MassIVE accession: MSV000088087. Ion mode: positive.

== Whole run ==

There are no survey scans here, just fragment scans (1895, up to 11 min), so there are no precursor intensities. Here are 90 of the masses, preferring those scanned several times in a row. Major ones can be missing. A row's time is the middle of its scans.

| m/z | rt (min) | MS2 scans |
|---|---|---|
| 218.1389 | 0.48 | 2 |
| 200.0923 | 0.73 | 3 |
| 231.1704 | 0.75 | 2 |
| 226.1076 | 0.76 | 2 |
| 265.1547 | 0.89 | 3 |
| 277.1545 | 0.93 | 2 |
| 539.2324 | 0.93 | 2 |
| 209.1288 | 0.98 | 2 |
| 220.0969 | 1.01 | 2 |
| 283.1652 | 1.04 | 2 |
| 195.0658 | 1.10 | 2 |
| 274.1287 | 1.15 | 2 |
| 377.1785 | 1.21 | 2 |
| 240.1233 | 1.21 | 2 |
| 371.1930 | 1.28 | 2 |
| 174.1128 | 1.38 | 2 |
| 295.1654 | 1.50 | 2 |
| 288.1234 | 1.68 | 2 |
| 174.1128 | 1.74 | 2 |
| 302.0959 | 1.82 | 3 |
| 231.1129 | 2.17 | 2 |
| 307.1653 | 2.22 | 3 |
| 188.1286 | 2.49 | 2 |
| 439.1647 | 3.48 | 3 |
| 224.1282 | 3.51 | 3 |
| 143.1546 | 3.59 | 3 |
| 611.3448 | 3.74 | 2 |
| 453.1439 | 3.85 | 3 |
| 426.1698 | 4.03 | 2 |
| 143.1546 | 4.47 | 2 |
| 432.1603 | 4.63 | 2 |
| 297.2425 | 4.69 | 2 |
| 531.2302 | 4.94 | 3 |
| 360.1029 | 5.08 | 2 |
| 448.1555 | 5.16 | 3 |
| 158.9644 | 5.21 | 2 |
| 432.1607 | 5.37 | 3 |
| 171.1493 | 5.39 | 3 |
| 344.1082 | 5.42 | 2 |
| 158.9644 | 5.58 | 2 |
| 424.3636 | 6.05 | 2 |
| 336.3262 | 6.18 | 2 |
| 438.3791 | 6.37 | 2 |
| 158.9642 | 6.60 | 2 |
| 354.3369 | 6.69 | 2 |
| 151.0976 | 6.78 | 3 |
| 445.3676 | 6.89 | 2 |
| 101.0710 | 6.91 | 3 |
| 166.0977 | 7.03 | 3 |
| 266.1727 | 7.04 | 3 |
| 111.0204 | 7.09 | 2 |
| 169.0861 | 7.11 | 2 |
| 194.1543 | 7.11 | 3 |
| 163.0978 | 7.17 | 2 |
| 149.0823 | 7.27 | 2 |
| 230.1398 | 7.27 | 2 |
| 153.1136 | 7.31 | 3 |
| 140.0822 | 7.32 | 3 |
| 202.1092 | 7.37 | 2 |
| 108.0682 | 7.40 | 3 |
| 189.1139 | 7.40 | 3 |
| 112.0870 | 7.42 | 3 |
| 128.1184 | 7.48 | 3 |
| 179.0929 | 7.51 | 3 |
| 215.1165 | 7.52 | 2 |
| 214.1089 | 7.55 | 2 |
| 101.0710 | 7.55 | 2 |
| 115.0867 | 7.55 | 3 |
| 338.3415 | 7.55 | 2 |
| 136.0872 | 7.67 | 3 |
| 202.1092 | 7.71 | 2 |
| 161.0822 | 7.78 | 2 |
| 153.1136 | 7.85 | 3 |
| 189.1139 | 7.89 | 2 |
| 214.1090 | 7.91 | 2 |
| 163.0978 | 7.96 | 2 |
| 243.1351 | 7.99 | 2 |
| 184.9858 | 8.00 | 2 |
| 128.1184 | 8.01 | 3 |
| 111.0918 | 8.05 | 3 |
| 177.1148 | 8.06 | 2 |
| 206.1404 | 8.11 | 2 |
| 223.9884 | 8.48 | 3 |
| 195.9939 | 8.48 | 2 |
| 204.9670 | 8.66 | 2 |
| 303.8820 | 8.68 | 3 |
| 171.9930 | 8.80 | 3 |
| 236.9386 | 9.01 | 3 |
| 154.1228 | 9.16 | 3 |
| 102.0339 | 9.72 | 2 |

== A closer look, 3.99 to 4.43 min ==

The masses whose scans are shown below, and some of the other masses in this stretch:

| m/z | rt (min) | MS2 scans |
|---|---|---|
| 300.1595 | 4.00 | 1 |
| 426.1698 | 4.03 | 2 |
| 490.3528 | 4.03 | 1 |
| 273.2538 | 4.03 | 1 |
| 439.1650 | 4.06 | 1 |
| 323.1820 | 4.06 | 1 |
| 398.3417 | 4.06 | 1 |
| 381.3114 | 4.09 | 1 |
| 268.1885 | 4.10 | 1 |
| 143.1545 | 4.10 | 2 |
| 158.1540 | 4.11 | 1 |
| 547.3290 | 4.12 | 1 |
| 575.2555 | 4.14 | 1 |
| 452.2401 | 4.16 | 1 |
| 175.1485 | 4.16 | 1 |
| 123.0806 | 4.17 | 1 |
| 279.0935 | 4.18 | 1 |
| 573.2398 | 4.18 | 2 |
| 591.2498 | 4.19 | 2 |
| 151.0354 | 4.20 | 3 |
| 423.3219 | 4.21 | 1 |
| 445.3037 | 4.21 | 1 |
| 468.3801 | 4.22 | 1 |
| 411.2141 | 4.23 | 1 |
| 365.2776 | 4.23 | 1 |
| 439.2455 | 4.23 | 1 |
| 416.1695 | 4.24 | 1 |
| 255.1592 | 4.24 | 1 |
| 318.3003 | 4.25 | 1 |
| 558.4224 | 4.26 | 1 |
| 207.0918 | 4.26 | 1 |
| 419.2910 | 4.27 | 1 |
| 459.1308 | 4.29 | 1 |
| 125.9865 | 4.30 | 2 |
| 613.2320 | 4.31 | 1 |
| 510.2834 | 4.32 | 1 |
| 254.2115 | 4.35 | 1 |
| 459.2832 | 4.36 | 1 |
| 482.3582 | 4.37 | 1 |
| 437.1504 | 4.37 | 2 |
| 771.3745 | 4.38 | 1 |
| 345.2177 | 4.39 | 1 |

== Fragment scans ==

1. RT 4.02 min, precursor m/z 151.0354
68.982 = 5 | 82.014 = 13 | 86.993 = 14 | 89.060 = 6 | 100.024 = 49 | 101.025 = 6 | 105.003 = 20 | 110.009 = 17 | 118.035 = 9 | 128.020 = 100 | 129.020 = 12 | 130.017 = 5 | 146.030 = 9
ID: Likely magnesium adduct ion: MgC5H7N2O2+. Confidence 0.79.

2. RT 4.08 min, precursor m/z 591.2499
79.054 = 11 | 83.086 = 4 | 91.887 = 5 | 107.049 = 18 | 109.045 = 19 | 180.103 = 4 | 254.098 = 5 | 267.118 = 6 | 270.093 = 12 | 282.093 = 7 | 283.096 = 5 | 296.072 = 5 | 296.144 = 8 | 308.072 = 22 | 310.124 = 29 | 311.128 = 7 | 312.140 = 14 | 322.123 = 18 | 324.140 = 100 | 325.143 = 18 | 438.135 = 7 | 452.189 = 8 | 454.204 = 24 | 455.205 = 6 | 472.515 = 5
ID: Likely formula C33H35FN2O7 ([M+H]+, ion C33H36FN2O7+). Confidence 0.75.
Peak formulas, by exact mass: 454.204 C26H29FNO5+; 438.135 C24H21FNO6+; 324.140 C20H19FNO2+; 312.140 C19H19FNO2+; 283.096 C17H15O4+; 282.093 C17H13FNO2+; 270.093 C16H13FNO2+; 109.045 C7H6F+; 107.049 C7H7O+; 83.086 C6H11+
Chance of each structure for C33H35FN2O7 [M+H]+: CC(C)C1(C(=O)Nc2ccccc2)C(=O)N(CCC(O)CC(O)CC(=O)O)C(c2ccc(F)cc2)=C1c1ccc(O)cc1 (in silico), p=0.11; something else, p=0.89

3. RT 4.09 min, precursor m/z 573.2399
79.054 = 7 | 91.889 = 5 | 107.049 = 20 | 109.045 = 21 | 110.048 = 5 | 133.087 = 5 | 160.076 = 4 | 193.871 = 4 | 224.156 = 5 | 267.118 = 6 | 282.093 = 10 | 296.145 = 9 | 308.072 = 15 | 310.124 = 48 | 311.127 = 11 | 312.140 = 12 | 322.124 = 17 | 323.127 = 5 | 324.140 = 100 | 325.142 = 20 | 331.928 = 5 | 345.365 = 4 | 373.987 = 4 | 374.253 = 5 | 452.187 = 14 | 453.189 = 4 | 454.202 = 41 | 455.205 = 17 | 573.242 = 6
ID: Likely formula C33H33FN2O6 ([M+H]+, ion C33H34FN2O6+). Confidence 0.86.
Peak formulas, by exact mass: 573.242 C33H34FN2O6+ (precursor); 312.140 C19H19FNO2+; 308.072 C18H11FNO3+; 296.145 C19H19FNO+; 282.093 C17H13FNO2+; 109.045 C7H6F+; 107.049 C7H7O+; 79.054 C6H7+
Chance of each structure for C33H33FN2O6 [M+H]+: CC(C)C1(C(=O)Nc2ccccc2)C(=O)N(CCC2CC(O)CC(=O)O2)C(c2ccc(F)cc2)=C1c1ccc(O)cc1 (in silico), p=0.09; CC(C)C1(C(=O)Nc2ccccc2)C(=O)N(CCC2CC(O)CC(=O)O2)C(c2ccc(F)cc2O)=C1c1ccccc1 (in silico), p=0.04; something else, p=0.87

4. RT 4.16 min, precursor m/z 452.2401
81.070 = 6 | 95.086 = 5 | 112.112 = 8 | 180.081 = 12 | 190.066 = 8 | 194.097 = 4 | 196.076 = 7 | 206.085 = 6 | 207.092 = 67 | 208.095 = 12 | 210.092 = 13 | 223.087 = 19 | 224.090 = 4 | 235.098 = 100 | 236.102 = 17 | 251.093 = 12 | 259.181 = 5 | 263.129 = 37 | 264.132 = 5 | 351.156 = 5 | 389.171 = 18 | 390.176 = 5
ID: Low-mass fragments fit 112.112 C7H14N+, 81.070 C6H9+. Formula: undetermined. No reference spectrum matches.

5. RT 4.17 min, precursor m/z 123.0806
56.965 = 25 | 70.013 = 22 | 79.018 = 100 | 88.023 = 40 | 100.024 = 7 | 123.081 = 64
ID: Likely formula C8H10O ([M+H]+, ion C8H11O+). Confidence 0.99.
Peak formulas, by exact mass: 123.081 C8H11O+ (precursor); 79.018 C5H3O+

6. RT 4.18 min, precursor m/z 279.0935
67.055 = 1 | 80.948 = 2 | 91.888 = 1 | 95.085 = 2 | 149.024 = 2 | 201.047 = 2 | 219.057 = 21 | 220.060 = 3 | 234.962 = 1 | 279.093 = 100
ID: Best ion formula, uncertain: C18H16OP+.

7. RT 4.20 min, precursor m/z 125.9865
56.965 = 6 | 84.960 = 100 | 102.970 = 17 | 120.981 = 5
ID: Likely calcium adduct ion: CaC3H4NO2+. Confidence 0.65.

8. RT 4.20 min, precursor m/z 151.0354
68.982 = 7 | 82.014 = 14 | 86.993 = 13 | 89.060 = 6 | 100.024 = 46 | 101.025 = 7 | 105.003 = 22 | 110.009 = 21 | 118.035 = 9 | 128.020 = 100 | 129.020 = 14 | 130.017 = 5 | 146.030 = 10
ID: Likely magnesium adduct ion: MgC5H7N2O2+. Confidence 0.79.

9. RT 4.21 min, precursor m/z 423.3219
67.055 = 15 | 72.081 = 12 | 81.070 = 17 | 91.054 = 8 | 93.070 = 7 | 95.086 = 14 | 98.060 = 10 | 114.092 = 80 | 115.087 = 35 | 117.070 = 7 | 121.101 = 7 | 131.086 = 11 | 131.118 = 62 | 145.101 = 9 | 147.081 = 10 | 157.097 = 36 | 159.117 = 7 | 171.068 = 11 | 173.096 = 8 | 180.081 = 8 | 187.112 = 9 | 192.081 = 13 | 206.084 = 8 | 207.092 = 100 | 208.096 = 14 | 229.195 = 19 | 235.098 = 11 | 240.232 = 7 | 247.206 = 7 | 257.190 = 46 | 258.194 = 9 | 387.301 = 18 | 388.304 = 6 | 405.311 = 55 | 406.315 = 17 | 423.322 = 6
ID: Best ion formula, uncertain: C24H43N2O4+. Confidence 0.77.
Peak formulas, by exact mass: 423.322 C24H43N2O4+ (precursor); 405.311 C24H41N2O3+; 387.301 C24H39N2O2+; 247.206 C17H27O+; 240.232 C15H30NO+; 229.195 C17H25+; 192.081 C14H10N+; 187.112 C13H15O+; 180.081 C13H10N+; 173.096 C12H13O+; 171.068 C11H9NO+•; 159.117 C12H15+; 157.097 C7H13N2O2+; 147.081 C10H11O+; 145.101 C11H13+; 131.118 C6H15N2O+; 131.086 C10H11+; 121.101 C9H13+; 117.070 C9H9+; 115.087 C5H11N2O+; 114.092 C6H12NO+; 98.060 C5H8NO+; 95.086 C7H11+; 93.070 C7H9+; 91.054 C7H7+; 81.070 C6H9+; 72.081 C4H10N+; 67.055 C5H7+

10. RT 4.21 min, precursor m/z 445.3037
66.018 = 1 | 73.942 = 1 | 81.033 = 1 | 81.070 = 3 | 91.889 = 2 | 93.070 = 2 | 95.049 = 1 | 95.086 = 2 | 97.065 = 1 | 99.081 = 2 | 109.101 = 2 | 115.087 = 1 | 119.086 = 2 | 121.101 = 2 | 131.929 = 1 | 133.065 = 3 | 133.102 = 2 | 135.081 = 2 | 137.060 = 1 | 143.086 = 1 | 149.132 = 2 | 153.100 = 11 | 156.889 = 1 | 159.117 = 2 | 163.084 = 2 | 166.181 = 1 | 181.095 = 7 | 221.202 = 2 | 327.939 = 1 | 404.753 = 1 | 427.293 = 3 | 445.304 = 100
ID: Best ion formula, uncertain: C24H42N2NaO4+. Confidence 0.57.
Peak formulas, by exact mass: 445.304 C24H42N2NaO4+ (precursor); 427.293 C24H40N2NaO3+; 221.202 C14H25N2+; 181.095 C7H14N2NaO2+; 163.084 C7H12N2NaO+; 159.117 C12H15+; 153.100 C6H14N2NaO+; 149.132 C11H17+; 143.086 C11H11+; 137.060 C8H9O2+; 135.081 C9H11O+; 133.102 C10H13+; 133.065 C9H9O+; 121.101 C9H13+; 119.086 C9H11+; 115.087 C5H11N2O+; 109.101 C8H13+; 99.081 C6H11O+; 97.065 C6H9O+; 95.086 C7H11+; 95.049 C6H7O+; 93.070 C7H9+; 81.070 C6H9+; 81.033 C5H5O+

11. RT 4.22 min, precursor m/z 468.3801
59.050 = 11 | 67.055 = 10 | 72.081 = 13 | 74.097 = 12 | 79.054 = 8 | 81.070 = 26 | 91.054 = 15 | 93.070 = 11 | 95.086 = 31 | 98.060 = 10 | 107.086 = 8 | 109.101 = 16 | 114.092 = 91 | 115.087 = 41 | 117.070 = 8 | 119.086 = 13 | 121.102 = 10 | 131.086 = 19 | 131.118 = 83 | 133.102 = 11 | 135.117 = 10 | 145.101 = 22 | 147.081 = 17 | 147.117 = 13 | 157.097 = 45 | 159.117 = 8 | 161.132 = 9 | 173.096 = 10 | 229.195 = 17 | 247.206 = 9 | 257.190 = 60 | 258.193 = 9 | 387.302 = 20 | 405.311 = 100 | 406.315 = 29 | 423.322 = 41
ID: Neutral losses: C2H7N to 423.322. Low-mass fragments fit 161.132 C12H17+, 159.117 C12H15+, 157.097 C7H13N2O2+, 147.117 C11H15+, 145.101 C11H13+, 135.117 C10H15+, 133.102 C10H13+, 131.118 C6H15N2O+, 131.086 C10H11+, 121.102 C9H13+, 119.086 C9H11+, 117.070 C9H9+, 115.087 C5H11N2O+, 114.092 C6H12NO+, 109.101 C8H13+, 107.086 C8H11+, 98.060 C5H8NO+, 95.086 C7H11+, 93.070 C7H9+, 91.054 C7H7+, 81.070 C6H9+, 79.054 C6H7+, 74.097 C4H12N+, 72.081 C4H10N+, 67.055 C5H7+, 59.050 C3H7O+. Formula candidates: C26H50N3O4+ 0.48. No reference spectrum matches.

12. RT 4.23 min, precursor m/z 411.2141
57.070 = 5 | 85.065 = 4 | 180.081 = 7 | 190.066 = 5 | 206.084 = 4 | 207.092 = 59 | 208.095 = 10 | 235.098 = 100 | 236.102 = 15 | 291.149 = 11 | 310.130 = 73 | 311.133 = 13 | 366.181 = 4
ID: Best ion formula, uncertain: C21H27N6O3+. Confidence 0.51.
Peak formulas, by exact mass: 310.130 C16H16N5O2+; 291.149 C19H19N2O+; 235.098 C14H11N4+; 207.092 C14H11N2+; 190.066 C14H8N+; 180.081 C13H10N+; 85.065 C5H9O+; 57.070 C4H9+

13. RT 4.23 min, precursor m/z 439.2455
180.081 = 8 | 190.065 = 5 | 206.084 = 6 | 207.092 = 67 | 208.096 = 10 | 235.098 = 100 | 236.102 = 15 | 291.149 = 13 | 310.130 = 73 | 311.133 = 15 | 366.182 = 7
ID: [M+NH4]+ of C23H27N5O3; a weak lead is CCCCC(=O)N(Cc1ccc(-c2ccccc2-c2nn[nH]n2)cc1)C(C)C(=O)OC or something close to it. Confidence 0.50.
Peak formulas, by exact mass: 366.182 C21H24N3O3+; 310.130 C16H16N5O2+; 291.149 C19H19N2O+; 235.098 C14H11N4+; 207.092 C14H11N2+; 190.065 C14H8N+; 180.081 C13H10N+

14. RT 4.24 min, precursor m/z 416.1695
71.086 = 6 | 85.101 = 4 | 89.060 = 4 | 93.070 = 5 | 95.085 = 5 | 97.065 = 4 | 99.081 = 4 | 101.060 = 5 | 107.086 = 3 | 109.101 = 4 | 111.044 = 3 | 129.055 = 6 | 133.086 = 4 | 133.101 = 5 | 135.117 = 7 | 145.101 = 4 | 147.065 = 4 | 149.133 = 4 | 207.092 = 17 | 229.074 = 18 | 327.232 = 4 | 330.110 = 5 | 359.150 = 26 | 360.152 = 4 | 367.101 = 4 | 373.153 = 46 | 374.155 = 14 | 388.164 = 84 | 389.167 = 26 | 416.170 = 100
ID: Best ion formula, uncertain: C21H23N5NaO3+.

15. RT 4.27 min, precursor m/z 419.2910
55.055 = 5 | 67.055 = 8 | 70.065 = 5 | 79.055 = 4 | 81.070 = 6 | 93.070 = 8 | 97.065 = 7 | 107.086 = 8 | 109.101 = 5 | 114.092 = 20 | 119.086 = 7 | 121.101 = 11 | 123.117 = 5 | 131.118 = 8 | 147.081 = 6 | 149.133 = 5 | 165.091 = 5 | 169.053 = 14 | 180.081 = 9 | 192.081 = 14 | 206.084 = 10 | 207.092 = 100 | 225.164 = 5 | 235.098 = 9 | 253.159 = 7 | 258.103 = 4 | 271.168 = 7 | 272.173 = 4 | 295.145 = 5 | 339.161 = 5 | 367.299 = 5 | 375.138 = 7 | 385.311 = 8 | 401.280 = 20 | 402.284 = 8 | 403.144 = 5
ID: Best ion formula, uncertain: C24H39N2O4+. This scan alone may not settle the call. Confidence 0.81.
Peak formulas, by exact mass: 401.280 C24H37N2O3+; 235.098 C13H15O4+; 225.164 C17H21+; 207.092 C14H11N2+; 192.081 C14H10N+; 180.081 C13H10N+; 169.053 C11H7NO+•; 165.091 C10H13O2+; 149.133 C11H17+; 147.081 C10H11O+; 131.118 C6H15N2O+; 123.117 C9H15+; 121.101 C9H13+; 119.086 C9H11+; 114.092 C6H12NO+; 109.101 C8H13+; 107.086 C8H11+; 97.065 C6H9O+; 93.070 C7H9+; 81.070 C6H9+; 79.055 C6H7+; 70.065 C4H8N+; 67.055 C5H7+; 55.055 C4H7+

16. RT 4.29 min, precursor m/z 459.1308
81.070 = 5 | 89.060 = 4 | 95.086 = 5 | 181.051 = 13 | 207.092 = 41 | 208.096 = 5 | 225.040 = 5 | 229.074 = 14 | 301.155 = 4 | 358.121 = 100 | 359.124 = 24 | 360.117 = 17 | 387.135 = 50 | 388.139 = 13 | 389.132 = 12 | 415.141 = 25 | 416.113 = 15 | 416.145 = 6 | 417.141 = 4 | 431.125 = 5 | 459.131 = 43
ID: Losartan carboxylic acid, CCCCc1nc(Cl)c(C(=O)O)n1Cc1ccc(-c2ccccc2-c2nn[nH]n2)cc1; C22H21ClN6O2, [M+Na]+. No standard was run. Confidence 0.99.
Peak formulas, by exact mass: 459.131 C22H21ClN6NaO2+ (precursor); 415.141 C21H21ClN6Na+; 387.135 C21H21ClN4Na+; 95.086 C7H11+; 81.070 C6H9+
Chance of each structure for C22H21ClN6O2 [M+Na]+: Losartan carboxylic acid, CCCCc1nc(Cl)c(C(=O)O)n1Cc1ccc(-c2ccccc2-c2nn[nH]n2)cc1, p=0.99; something else, p=0.01

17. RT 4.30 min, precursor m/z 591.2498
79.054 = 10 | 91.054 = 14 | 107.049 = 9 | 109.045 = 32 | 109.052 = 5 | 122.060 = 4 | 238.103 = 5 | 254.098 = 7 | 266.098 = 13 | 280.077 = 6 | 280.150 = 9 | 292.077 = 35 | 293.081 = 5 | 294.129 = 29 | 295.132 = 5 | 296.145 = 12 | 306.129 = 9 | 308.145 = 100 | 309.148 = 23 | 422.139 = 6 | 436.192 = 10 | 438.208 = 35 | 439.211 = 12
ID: Likely formula C33H35FN2O7 ([M+H]+, ion C33H36FN2O7+). Confidence 0.96.
Peak formulas, by exact mass: 280.150 C19H19FN+; 238.103 C16H13FN+; 122.060 C7H8NO+; 109.045 C7H6F+; 107.049 C7H7O+; 91.054 C7H7+; 79.054 C6H7+

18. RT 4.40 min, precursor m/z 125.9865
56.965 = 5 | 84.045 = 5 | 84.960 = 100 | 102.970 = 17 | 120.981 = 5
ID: Likely calcium adduct ion: CaC3H4NO2+. Confidence 0.65.

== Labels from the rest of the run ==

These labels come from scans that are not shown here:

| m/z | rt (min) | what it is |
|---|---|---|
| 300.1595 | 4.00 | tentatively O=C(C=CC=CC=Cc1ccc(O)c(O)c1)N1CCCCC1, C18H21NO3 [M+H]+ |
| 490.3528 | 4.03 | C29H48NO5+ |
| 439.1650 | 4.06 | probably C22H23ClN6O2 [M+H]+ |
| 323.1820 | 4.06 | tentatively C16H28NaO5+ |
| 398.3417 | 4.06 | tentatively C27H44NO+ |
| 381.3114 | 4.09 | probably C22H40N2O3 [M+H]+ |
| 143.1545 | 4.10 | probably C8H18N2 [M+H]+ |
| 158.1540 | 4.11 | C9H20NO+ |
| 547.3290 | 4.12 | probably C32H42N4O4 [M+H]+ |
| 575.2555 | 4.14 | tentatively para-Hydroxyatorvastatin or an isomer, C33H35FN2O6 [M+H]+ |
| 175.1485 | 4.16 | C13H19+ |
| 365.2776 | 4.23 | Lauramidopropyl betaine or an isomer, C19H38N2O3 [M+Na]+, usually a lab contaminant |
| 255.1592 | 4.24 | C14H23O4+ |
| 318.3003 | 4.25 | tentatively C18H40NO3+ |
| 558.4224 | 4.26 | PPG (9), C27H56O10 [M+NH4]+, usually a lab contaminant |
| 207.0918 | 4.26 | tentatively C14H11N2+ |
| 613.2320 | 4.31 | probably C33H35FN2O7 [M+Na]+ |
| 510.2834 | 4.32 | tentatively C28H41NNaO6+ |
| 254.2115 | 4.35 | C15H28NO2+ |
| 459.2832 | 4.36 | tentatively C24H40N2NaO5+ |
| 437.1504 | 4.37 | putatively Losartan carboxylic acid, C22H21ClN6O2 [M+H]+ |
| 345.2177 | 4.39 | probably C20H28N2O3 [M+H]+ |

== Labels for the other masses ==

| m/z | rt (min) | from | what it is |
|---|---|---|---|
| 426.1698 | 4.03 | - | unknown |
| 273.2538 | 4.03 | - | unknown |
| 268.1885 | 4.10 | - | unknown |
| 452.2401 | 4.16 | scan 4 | unknown |
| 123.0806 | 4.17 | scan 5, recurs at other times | probably C8H10O [M+H]+ (perhaps background, or a peak's tail) |
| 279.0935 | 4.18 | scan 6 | tentatively C18H16OP+ |
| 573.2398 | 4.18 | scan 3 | probably C33H33FN2O6 [M+H]+ |
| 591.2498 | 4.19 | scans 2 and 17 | probably C33H35FN2O7 [M+H]+ |
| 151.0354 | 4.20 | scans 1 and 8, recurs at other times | probably a magnesium adduct ion (perhaps background, or a peak's tail) |
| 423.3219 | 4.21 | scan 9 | tentatively C24H43N2O4+ |
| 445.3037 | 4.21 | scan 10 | tentatively C24H42N2NaO4+ |
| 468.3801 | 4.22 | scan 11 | unknown |
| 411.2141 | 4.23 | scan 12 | tentatively C21H27N6O3+ |
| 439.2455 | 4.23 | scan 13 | tentatively CCCCC(=O)N(Cc1ccc(-c2ccccc2-c2nn[nH]n2)cc1)C(C)C(=O)OC or an isomer, C23H27N5O3 [M+NH4]+ |
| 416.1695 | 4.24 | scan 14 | tentatively C21H23N5NaO3+ |
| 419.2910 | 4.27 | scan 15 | tentatively C24H39N2O4+ |
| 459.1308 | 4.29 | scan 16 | Losartan carboxylic acid, C22H21ClN6O2 [M+Na]+ |
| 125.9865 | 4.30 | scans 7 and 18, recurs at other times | probably a calcium adduct ion (perhaps background, or a peak's tail) |
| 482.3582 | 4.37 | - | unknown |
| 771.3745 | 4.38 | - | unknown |